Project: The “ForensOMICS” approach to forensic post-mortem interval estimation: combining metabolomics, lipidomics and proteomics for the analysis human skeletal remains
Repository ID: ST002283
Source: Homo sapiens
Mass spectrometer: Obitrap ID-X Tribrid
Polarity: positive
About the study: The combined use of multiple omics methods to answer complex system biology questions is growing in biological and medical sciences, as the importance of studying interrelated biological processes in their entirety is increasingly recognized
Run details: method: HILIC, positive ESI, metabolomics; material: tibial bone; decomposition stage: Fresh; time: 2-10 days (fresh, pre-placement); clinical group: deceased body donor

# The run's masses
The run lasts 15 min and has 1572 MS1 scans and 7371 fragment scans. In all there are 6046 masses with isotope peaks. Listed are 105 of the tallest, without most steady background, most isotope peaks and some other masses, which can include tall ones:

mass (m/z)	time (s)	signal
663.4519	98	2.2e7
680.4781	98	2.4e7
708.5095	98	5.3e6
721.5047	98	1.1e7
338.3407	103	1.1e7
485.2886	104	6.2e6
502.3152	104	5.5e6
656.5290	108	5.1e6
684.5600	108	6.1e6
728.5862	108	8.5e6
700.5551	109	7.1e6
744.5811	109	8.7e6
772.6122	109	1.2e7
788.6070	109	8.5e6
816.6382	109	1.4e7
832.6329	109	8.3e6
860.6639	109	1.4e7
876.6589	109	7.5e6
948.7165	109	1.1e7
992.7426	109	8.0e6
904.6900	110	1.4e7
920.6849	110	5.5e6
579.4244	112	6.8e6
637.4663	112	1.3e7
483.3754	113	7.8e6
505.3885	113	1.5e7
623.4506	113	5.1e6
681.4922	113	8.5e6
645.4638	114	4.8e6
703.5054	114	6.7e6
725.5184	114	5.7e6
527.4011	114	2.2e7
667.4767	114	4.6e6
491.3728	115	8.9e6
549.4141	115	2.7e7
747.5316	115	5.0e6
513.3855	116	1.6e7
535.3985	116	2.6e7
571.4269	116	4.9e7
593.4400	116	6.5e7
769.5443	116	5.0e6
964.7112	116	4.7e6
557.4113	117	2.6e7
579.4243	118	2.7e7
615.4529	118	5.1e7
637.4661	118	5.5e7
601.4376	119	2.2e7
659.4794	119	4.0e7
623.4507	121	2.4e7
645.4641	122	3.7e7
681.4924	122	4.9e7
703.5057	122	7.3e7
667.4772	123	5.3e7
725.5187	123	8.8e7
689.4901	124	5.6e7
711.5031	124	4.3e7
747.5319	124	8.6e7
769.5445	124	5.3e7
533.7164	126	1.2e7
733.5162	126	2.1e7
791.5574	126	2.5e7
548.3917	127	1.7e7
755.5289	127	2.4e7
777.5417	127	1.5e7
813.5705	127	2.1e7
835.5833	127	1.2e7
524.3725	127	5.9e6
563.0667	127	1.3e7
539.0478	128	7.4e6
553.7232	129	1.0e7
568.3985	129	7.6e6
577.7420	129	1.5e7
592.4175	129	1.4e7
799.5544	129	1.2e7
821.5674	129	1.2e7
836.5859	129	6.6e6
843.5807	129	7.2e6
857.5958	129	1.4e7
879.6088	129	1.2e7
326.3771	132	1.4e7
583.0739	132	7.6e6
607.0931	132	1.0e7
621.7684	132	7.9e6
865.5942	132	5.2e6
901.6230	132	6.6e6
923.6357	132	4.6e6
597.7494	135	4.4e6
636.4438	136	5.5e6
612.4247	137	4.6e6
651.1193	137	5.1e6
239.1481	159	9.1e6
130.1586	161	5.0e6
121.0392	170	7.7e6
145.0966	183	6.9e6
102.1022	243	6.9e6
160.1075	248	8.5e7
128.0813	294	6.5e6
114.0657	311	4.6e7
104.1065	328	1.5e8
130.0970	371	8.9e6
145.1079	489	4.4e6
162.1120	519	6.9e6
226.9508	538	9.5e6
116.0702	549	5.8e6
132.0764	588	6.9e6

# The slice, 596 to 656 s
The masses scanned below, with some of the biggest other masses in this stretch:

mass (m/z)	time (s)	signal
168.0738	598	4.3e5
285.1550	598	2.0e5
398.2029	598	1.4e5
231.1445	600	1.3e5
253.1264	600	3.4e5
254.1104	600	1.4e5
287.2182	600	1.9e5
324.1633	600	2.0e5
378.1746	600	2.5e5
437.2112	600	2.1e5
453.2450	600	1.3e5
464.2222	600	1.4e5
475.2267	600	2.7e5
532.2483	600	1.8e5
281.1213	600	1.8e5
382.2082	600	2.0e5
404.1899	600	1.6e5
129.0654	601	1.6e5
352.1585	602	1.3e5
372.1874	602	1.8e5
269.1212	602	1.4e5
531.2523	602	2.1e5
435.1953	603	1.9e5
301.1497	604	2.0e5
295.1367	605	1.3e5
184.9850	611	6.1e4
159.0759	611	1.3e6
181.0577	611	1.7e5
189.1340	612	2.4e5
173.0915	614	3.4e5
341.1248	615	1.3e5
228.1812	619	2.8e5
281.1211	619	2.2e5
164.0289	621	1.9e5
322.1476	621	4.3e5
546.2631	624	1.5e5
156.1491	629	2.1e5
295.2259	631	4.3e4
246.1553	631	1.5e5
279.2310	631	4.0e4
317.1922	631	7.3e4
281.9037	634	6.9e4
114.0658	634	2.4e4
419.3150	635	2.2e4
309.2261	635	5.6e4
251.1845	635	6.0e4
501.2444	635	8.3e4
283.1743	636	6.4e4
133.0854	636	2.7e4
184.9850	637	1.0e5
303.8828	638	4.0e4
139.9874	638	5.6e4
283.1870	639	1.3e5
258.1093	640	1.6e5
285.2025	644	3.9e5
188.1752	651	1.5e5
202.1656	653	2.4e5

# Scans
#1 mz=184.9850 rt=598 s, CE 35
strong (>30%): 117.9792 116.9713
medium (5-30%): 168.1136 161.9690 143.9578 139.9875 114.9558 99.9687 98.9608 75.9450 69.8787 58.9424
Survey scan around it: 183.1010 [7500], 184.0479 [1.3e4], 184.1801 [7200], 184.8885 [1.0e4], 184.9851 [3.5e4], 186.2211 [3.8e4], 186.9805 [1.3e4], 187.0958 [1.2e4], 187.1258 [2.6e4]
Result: Reads as inorganic or metal-containing ion. (p = 0.80)

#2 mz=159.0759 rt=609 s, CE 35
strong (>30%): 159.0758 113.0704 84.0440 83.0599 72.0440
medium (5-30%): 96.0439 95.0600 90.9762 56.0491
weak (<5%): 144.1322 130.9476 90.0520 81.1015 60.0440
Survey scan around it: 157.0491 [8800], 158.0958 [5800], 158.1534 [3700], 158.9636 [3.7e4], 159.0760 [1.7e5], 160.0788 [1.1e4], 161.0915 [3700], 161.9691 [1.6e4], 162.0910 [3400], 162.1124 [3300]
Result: Level 3: C6H10N2O3 | [M+H]+ | 5-hydroxyectoine or isomer | CC1=NC(C(=O)O)C(O)CN1. (Carboxylic acids and derivatives).
Peak assignments:
- 159.0758 precursor
- 113.0704 C5H9N2O+ loss of CH2O2
- 96.0439 C5H6NO+ loss of CH5NO2
- 95.0600 C5H7N2+ loss of CH2O2 + H2O
- 84.0440 C4H6NO+ loss of C2H5NO2
- 83.0599 C4H7N2+ loss of C2H4O3
- 72.0440 C3H6NO+ loss of C3H5NO2
- 60.0440 C2H6NO+ loss of C4H5NO2
- 56.0491 C3H6N+

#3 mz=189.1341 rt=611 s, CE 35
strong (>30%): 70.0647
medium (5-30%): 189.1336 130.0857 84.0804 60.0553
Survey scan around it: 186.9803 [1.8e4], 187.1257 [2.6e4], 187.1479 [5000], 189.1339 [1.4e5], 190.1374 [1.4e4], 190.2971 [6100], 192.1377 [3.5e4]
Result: C7H17N4O2+; most likely C7H16N4O2 as [M+H]+. No structure assigned. (p = 1.00).
Ranked candidates for C7H16N4O2 [M+H]+:
- Arginine methyl ester, COC(=O)C(N)CCCN=C(N)N 23%
- none of these 77%
Peak assignments:
- 189.1336 precursor
- 130.0857 C6H12NO2+ loss of CH5N3
- 84.0804 C5H10N+
- 70.0647 C4H8N+

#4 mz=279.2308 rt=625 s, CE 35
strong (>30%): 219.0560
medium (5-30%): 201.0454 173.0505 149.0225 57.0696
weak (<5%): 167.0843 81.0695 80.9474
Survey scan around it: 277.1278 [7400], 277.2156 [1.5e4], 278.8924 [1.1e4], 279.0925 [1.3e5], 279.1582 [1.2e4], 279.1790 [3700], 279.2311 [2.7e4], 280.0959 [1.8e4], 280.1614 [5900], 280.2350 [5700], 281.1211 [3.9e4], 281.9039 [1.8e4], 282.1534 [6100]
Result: Tentative composition C18H31O2+. This ion alone may not settle the call. Much of the strong signal is not assigned to this ion. The spectrum may be mixed.

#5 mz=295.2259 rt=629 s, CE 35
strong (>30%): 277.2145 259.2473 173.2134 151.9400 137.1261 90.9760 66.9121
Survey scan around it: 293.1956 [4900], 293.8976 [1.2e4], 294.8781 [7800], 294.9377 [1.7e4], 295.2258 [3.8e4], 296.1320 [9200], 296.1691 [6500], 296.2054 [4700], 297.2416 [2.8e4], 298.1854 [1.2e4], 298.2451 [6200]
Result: Tentative composition C18H31O3+. Much of the strong signal is not assigned to this ion.

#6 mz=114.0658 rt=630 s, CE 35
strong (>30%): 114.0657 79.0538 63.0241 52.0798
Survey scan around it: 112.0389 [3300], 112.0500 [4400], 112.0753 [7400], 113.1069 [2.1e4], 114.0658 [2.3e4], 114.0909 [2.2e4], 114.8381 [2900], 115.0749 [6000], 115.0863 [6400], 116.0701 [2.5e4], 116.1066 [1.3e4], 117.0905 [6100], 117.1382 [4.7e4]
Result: Tentative composition C4H8N3O+. A better scan would help confirm this. The spectrum may be mixed.

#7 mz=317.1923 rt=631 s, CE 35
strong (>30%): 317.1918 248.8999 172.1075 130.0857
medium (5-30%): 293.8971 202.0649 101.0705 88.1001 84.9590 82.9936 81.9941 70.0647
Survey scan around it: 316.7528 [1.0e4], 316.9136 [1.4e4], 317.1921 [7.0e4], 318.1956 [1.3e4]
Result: Tentative composition C12H25N6O4+. A better scan would help confirm this.

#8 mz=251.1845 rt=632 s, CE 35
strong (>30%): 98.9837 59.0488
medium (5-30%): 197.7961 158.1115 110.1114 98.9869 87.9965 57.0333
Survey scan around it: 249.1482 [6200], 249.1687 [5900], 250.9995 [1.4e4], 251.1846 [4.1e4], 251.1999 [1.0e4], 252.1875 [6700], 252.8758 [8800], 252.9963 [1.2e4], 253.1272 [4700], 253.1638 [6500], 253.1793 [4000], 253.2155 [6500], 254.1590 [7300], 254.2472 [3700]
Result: Composition C12H27O5+; not identified further. A better scan would help confirm this. Much of the strong signal is not assigned to this ion.

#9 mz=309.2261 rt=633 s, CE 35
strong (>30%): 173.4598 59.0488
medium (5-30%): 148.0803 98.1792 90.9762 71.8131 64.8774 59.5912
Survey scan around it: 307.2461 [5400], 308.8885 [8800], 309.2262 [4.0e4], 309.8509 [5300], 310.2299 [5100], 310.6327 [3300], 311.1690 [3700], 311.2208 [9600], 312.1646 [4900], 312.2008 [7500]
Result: [M+H]+ of C15H32O6; best candidate, uncertain: PPG (5), CC(O)COC(C)COC(C)COC(C)COC(C)CO. Much of the strong signal is not assigned to this ion.

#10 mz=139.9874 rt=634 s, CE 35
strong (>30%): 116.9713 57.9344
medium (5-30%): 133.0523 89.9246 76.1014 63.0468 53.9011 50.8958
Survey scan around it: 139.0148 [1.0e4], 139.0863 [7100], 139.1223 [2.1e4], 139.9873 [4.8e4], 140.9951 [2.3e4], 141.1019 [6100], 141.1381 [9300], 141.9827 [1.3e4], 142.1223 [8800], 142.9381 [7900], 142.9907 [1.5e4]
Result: Reads as inorganic or metal-containing ion. (p = 0.65)

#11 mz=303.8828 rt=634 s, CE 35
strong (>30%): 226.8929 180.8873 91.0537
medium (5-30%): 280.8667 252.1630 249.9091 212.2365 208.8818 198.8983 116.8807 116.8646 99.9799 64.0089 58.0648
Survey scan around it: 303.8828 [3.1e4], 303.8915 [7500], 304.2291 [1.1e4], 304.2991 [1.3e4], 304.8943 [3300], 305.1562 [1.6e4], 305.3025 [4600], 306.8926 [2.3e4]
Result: Reads as inorganic or metal-containing ion. (p = 0.80) The spectrum may be mixed.

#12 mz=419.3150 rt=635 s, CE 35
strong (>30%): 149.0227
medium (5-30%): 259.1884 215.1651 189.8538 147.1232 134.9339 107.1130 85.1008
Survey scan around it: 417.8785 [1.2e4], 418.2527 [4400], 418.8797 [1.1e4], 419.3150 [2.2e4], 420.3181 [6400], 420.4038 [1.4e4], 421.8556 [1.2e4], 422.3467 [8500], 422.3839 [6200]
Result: Tentatively Diisononyl phthalate, CC(C)CCCCCCOC(=O)c1ccccc1C(=O)OCCCCCCC(C)C or a related isomer (C26H42O4, [M+H]+). (p = 0.52).
Peak assignments:
- 259.1884 C14H27O4+
- 149.0227 C8H5O3+
- 85.1008 C6H13+

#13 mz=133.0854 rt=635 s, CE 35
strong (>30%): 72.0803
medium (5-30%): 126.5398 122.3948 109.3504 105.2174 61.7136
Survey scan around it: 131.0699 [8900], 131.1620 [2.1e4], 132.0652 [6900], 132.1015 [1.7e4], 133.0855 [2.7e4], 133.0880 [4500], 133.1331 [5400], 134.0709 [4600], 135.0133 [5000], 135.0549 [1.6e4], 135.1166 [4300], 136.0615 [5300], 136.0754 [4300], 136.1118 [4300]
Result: Composition C6H13O3+; not identified further. A better scan would help confirm this. Much of the strong signal is not assigned to this ion.

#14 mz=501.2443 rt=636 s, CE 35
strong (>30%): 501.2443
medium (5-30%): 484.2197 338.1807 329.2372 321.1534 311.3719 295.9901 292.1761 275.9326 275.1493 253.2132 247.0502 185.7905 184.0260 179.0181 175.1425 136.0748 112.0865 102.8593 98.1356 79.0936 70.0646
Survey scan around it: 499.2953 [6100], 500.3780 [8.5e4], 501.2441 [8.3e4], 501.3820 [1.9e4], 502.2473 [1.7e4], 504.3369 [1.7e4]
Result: Tentative composition C24H33N6O6+. (p = 0.61).
Ranked candidates for C24H32N6O6 [M+H]+:
- Arg-Tyr-Tyr, NC(N)=NCCCC(N)C(=O)NC(Cc1ccc(O)cc1)C(=O)NC(Cc1ccc(O)cc1)C(=O)O 11%
- NC(N)=NCCCC(N)C(=O)Oc1ccc(CC(N)C(=O)Oc2ccc(CC(N)C(=O)O)cc2)cc1 3%
- tyrosyltyrosylarginine, NC(N)=NCCCC(NC(=O)C(Cc1ccc(O)cc1)NC(=O)C(N)Cc1ccc(O)cc1)C(=O)O 3%
- none of these 83%
Peak assignments:
- 501.2443 precursor
- 338.1807 C15H24N5O4+
- 321.1534 C15H21N4O4+
- 292.1761 C14H22N5O2+
- 275.1493 C14H19N4O2+
- 175.1425 C8H19N2O2+
- 136.0748 C8H10NO+
- 112.0865 C5H10N3+
- 70.0646 C4H8N+

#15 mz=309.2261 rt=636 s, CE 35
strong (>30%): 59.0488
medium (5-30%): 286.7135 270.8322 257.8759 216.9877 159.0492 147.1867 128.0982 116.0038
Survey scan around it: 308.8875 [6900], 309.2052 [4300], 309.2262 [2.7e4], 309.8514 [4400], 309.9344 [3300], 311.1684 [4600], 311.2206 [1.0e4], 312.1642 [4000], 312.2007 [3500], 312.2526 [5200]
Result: [M+H]+ of C15H32O6; best candidate, uncertain: PPG (5), CC(O)COC(C)COC(C)COC(C)COC(C)CO. Much of the strong signal is not assigned to this ion.

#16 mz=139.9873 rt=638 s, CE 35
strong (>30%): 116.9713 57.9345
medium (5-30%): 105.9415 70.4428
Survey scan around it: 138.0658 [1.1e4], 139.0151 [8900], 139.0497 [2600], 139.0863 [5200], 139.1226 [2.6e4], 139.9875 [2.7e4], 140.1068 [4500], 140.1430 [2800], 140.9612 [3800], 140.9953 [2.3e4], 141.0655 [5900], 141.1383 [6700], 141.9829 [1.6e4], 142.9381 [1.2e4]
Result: Reads as inorganic or metal-containing ion. A better scan would help confirm this. (p = 0.78)

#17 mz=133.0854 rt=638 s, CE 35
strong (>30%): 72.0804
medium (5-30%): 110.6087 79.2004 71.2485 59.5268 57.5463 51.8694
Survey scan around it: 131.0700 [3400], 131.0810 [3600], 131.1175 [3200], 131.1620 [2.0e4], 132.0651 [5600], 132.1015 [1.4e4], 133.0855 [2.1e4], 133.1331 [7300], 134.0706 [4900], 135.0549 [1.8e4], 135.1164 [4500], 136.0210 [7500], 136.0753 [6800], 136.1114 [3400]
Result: Composition C6H13O3+; not identified further. A better scan would help confirm this. Much of the strong signal is not assigned to this ion.

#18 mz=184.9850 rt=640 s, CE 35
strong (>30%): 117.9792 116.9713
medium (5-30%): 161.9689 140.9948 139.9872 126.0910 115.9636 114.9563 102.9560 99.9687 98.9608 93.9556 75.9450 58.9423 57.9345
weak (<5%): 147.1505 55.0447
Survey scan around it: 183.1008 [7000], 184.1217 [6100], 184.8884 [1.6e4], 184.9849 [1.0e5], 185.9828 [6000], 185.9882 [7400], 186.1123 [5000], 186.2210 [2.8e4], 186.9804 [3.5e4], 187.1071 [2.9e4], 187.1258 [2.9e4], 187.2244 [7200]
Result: Reads as inorganic or metal-containing ion. (p = 0.80)

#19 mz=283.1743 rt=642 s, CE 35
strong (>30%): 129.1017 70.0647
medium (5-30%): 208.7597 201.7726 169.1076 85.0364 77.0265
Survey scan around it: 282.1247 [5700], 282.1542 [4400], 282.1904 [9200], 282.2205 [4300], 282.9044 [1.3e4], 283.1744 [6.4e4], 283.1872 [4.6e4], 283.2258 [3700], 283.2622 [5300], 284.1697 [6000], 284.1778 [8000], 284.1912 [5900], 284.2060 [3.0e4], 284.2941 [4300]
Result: Unassigned. The spectrum may be mixed.

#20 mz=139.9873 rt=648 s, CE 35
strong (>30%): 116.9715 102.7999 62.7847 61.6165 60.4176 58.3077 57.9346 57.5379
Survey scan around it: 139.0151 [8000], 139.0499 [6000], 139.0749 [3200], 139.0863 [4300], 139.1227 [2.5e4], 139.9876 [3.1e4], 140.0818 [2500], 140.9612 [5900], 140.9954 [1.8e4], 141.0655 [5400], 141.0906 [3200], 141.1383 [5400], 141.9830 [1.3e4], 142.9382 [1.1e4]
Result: Reads as inorganic or metal-containing ion. (p = 0.80)

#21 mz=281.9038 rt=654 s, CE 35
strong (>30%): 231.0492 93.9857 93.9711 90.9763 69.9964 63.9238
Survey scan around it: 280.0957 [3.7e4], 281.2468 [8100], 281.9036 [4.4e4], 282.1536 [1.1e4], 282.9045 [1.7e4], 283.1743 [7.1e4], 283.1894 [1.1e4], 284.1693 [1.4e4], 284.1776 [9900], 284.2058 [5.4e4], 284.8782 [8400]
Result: Reads as inorganic or metal-containing ion. (p = 0.65)

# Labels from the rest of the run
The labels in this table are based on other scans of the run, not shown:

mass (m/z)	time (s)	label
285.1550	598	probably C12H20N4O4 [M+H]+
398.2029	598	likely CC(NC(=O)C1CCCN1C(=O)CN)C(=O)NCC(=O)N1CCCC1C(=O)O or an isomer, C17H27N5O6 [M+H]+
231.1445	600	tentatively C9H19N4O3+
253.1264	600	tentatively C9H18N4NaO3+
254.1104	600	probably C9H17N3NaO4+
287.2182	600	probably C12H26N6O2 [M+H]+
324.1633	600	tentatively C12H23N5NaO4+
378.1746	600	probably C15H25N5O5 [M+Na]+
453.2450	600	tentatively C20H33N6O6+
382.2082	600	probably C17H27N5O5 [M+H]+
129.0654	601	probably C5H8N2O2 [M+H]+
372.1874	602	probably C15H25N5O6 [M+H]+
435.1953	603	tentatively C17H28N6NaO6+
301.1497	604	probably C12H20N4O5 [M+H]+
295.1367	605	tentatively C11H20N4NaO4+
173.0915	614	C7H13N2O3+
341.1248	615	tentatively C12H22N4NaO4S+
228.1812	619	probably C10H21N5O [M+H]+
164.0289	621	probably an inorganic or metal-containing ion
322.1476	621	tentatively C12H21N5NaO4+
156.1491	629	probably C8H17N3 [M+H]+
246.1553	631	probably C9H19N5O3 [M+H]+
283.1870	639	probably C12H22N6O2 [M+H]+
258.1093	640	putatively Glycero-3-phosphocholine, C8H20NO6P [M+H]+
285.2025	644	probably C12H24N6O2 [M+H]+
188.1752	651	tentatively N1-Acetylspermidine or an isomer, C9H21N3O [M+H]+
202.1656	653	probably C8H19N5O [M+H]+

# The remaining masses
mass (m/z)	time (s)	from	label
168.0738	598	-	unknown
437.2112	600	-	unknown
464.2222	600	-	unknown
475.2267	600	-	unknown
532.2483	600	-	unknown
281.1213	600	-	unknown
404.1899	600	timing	probably [M+Na]+ of the molecule that gives 382.2082 (C17H27N5O5)
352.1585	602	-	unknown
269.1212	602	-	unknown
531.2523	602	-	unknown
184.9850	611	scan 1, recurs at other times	probably an inorganic or metal-containing ion (perhaps background, or a peak's tail)
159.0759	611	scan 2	tentatively 5-hydroxyectoine or an isomer, C6H10N2O3 [M+H]+
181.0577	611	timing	probably [M+Na]+ of the molecule that gives 159.0759 (tentatively 5-hydroxyectoine or an isomer)
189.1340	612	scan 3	probably C7H16N4O2 [M+H]+
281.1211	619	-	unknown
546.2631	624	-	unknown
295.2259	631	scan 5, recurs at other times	tentatively C18H31O3+ (the spectrum may be mixed) (perhaps background, or a peak's tail)
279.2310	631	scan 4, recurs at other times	tentatively C18H31O2+ (the spectrum may be mixed) (perhaps background, or a peak's tail)
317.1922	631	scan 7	tentatively C12H25N6O4+
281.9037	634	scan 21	probably an inorganic or metal-containing ion
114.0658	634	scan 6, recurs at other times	tentatively C4H8N3O+ (the spectrum may be mixed) (perhaps background, or a peak's tail)
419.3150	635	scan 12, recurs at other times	tentatively Diisononyl phthalate or an isomer, C26H42O4 [M+H]+, usually a lab contaminant (perhaps background, or a peak's tail)
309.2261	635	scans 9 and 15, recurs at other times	tentatively PPG (5), C15H32O6 [M+H]+ (the spectrum may be mixed), usually a lab contaminant (perhaps background, or a peak's tail)
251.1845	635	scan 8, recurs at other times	probably C12H27O5+ (the spectrum may be mixed) (perhaps background, or a peak's tail)
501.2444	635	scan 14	tentatively C24H33N6O6+
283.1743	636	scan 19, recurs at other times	unknown (perhaps background, or a peak's tail)
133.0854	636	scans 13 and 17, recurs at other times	probably C6H13O3+ (the spectrum may be mixed) (perhaps background, or a peak's tail)
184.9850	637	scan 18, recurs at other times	probably an inorganic or metal-containing ion (perhaps background, or a peak's tail)
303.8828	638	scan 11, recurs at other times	probably an inorganic or metal-containing ion (perhaps background, or a peak's tail)
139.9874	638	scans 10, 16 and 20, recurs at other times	probably an inorganic or metal-containing ion (perhaps background, or a peak's tail)

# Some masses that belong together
- At 600 s, 2 masses probably come from one molecule, C17H27N5O5: 382.2082 [M+H]+ and 404.1899 [M+Na]+.
- At 611 s, 2 masses probably come from one molecule, tentatively 5-hydroxyectoine or an isomer (C6H10N2O3): 159.0759 [M+H]+ and 181.0577 [M+Na]+.